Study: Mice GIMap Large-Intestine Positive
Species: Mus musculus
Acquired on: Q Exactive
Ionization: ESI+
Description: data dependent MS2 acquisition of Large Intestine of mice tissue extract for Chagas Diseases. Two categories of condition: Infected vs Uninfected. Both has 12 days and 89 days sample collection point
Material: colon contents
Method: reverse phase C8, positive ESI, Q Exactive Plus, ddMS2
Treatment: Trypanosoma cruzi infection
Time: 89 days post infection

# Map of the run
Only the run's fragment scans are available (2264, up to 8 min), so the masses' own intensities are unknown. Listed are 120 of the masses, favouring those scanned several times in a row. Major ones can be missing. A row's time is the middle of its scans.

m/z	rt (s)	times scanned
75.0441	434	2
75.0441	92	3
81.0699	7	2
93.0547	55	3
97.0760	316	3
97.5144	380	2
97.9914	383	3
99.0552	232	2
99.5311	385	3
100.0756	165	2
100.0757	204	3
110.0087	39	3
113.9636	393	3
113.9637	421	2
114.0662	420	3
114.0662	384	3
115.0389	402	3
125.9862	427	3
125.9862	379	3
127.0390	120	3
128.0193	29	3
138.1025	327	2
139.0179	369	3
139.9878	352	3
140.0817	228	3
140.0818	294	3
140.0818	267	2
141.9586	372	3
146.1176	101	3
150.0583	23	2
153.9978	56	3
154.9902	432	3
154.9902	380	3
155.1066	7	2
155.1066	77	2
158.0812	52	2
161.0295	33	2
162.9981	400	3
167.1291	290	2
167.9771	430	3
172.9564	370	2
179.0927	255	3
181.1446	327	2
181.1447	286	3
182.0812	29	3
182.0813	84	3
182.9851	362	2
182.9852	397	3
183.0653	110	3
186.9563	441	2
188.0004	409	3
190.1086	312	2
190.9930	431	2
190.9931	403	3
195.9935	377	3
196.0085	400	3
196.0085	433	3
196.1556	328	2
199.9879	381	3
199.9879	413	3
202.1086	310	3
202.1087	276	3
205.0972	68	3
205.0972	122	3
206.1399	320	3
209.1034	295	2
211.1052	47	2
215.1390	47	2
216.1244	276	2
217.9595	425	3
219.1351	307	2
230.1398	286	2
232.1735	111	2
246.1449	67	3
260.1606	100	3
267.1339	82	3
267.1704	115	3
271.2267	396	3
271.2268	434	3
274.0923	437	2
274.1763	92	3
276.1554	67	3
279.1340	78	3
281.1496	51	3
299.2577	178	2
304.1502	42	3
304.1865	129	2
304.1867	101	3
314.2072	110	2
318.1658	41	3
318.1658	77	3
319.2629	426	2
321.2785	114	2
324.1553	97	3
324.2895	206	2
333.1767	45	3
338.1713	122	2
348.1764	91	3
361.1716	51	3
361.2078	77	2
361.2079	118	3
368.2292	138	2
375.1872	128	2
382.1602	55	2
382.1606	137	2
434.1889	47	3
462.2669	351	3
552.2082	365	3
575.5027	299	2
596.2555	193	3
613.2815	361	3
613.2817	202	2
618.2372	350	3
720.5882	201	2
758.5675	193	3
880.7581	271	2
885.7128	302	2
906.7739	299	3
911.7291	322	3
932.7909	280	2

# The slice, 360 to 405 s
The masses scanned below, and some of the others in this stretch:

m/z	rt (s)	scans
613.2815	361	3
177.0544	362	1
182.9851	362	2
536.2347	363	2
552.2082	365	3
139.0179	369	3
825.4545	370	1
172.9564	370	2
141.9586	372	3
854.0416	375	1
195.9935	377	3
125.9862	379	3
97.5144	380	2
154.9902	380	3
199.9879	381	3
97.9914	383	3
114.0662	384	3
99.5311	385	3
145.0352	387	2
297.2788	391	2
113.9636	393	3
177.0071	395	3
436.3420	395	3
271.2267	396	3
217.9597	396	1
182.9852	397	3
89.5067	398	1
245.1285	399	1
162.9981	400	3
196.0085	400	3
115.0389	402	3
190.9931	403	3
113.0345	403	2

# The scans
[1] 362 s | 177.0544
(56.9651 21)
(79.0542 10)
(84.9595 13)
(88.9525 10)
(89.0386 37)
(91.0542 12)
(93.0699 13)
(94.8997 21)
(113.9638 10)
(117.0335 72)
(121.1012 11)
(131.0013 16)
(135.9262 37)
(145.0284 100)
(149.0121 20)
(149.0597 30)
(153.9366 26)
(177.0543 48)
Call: Ion C10H9O3+, likely [M+H]+ of C10H8O3; structure open. (p = 0.90).
Peaks: 79.0542 C6H7+ (C4H2O3 lost) | 89.0386 C7H5+ (C3H4O3 lost) | 91.0542 C7H7+ (C3H2O3 lost) | 93.0699 C7H9+ (C3O3 lost) | 117.0335 C8H5O+ (C2H4O2 lost) | 145.0284 C9H5O2+ (CH4O lost) | 149.0597 C9H9O2+ (CO lost) | 177.0543 C10H9O3+ precursor

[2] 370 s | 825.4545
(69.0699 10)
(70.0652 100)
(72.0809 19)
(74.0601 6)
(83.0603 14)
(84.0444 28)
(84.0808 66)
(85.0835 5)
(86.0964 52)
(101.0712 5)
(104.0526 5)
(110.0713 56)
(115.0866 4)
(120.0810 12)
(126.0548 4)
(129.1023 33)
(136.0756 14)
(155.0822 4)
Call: Low-mass fragments fit 136.0756 C8H10NO+, 129.1023 C6H13N2O+, 120.0810 C8H10N+, 110.0713 C5H8N3+, 101.0712 C4H9N2O+, 86.0964 C5H12N+, 84.0808 C5H10N+, 84.0444 C4H6NO+, 83.0603 C4H7N2+, 74.0601 C3H8NO+, 72.0809 C4H10N+, 70.0652 C4H8N+, 69.0699 C5H9+.

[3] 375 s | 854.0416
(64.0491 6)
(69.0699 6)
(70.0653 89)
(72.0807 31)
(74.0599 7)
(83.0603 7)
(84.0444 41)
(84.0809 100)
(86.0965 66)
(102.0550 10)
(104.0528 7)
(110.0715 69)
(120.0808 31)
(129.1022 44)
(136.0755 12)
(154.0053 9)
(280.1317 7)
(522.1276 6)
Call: Low-mass fragments fit 136.0755 C8H10NO+, 129.1022 C6H13N2O+, 120.0808 C8H10N+, 110.0715 C5H8N3+, 102.0550 C4H8NO2+, 86.0965 C5H12N+, 84.0809 C5H10N+, 84.0444 C4H6NO+, 83.0603 C4H7N2+, 74.0599 C3H8NO+, 72.0807 C4H10N+, 70.0653 C4H8N+, 69.0699 C5H9+.

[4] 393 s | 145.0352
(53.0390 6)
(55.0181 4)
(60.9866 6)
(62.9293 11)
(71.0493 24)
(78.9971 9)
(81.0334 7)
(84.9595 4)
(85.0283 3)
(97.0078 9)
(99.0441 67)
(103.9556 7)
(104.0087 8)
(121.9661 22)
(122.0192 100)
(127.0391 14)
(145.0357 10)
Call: Low-mass fragments fit 99.0441 C5H7O2+, 81.0334 C5H5O+, 71.0493 C4H7O+.

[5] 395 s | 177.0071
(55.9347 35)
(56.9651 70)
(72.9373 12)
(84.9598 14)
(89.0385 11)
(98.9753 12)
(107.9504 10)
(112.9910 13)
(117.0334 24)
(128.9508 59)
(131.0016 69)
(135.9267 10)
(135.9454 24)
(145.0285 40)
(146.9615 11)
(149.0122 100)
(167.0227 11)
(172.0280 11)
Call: Likely inorganic or metal-containing ion. (p = 0.80)

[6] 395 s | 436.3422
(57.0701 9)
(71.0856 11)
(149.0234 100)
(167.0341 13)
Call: Ion C26H46NO4+, likely [M+NH4]+ of C26H42O4; structure open. (p = 0.93).
Structure candidates for C26H42O4 [M+NH4]+, most likely first: Dinonyl phthalate, CCCCCCCCCOC(=O)c1ccccc1C(=O)OCCCCCCCCC (11%) | Octyl decyl phthalate, CCCCCCCCCCOC(=O)c1ccccc1C(=O)OCCCCCCCC (5%) | 1-O-heptyl 2-O-undecyl benzene-1,2-dicarboxylate, CCCCCCCCCCCOC(=O)c1ccccc1C(=O)OCCCCCCC (4%) | bis(2-ethylheptyl) benzene-1,2-dicarboxylate, CCCCCC(CC)COC(=O)c1ccccc1C(=O)OCC(CC)CCCCC (3%) | none of these (77%)
Peaks: 57.0701 C4H9+ | 71.0856 C5H11+ | 149.0234 C8H5O3+ | 167.0341 C8H7O4+

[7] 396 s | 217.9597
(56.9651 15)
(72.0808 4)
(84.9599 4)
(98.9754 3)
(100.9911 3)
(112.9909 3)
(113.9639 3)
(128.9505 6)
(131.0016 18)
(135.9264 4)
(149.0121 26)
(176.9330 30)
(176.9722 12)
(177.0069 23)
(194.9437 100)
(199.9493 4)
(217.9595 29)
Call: Probably not a sample metabolite as such: iron adduct ion, FeC2H7N2O5Na+. (p = 0.90)

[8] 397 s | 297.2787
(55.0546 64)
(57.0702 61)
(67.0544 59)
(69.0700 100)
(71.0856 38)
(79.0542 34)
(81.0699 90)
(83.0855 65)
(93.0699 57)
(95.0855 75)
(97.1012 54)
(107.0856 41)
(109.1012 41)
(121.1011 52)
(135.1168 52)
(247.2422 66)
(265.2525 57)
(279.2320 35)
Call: Tentatively the lipid FA 18:1 methyl ester (C19H36O2, [M+H]+). (p = 0.65).
Peaks: 55.0546 C4H7+ | 57.0702 C4H9+ | 67.0544 C5H7+ | 69.0700 C5H9+ | 71.0856 C5H11+ | 79.0542 C6H7+ | 81.0699 C6H9+ | 83.0855 C6H11+ | 93.0699 C7H9+ | 95.0855 C7H11+ | 97.1012 C7H13+ | 107.0856 C8H11+ | 109.1012 C8H13+ | 121.1011 C9H13+ | 135.1168 C10H15+ | 247.2422 C18H31+ | 265.2525 C18H33O+ (CH4O lost)

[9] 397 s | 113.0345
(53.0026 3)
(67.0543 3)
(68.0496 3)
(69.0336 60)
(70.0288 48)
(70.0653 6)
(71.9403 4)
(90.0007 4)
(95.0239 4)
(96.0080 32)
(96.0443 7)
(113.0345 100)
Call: Ion formula C4H5N2O2+; adduct and structure open. (p = 1.00).
Peaks: 53.0026 C3HO+ (CH4N2O lost) | 70.0288 C3H4NO+ (HNCO lost) | 95.0239 C4H3N2O+ (H2O lost) | 96.0080 C4H2NO2+ (NH3 lost) | 113.0345 C4H5N2O2+ precursor

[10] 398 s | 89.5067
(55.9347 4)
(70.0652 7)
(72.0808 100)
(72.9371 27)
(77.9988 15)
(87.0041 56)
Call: Not annotated.

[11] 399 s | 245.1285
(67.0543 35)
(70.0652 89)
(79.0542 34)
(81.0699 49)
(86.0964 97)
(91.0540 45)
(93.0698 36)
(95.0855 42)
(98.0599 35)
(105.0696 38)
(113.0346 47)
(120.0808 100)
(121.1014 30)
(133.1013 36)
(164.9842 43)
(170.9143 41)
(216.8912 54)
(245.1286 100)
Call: Tentative composition C14H17N2O2+. (p = 0.75).
Structure candidates, most likely first: Methohexital, C=CCC1(C(C)C#CCC)C(=O)NC(=O)N(C)C1=O as [M+H-H2O]+ (17%) | cyclo(L-Phe-D-Pro), O=C1NC(Cc2ccccc2)C(=O)N2CCCC12 as [M+H]+ (5%) | none of these (78%)
Peaks: 67.0543 C5H7+ | 70.0652 C4H8N+ | 79.0542 C6H7+ | 81.0699 C6H9+ | 86.0964 C5H12N+ | 91.0540 C7H7+ | 93.0698 C7H9+ | 95.0855 C7H11+ | 98.0599 C5H8NO+ | 105.0696 C8H9+ | 113.0346 C4H5N2O2+ | 120.0808 C8H10N+ | 121.1014 C9H13+ | 133.1013 C10H13+ | 245.1286 C14H17N2O2+ precursor

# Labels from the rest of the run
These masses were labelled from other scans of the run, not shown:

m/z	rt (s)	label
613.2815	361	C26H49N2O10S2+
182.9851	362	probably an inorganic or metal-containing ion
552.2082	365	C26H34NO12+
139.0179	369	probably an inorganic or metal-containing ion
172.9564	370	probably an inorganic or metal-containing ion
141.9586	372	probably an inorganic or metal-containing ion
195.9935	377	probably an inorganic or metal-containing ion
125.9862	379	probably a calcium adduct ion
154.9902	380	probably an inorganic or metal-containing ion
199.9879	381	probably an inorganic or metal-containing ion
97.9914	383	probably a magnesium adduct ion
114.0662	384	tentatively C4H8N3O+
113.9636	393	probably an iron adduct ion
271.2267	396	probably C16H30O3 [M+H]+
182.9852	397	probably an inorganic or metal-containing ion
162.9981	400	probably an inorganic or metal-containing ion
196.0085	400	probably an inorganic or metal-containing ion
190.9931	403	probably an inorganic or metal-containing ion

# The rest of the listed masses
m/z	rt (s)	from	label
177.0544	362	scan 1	probably C10H8O3 [M+H]+
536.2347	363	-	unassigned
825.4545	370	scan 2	unassigned
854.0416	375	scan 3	unassigned
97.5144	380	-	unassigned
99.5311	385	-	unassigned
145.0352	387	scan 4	unassigned
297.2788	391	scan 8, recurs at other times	tentatively FA 18:1 methyl ester, C19H36O2 [M+H]+ (perhaps background, or a peak's tail)
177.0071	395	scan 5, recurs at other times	probably an inorganic or metal-containing ion (perhaps background, or a peak's tail)
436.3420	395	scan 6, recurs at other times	probably C26H42O4 [M+NH4]+ (perhaps background, or a peak's tail)
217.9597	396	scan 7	probably an iron adduct ion
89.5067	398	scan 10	unassigned
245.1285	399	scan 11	tentatively C14H17N2O2+
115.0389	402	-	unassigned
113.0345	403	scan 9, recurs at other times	C4H5N2O2+ (perhaps background, or a peak's tail)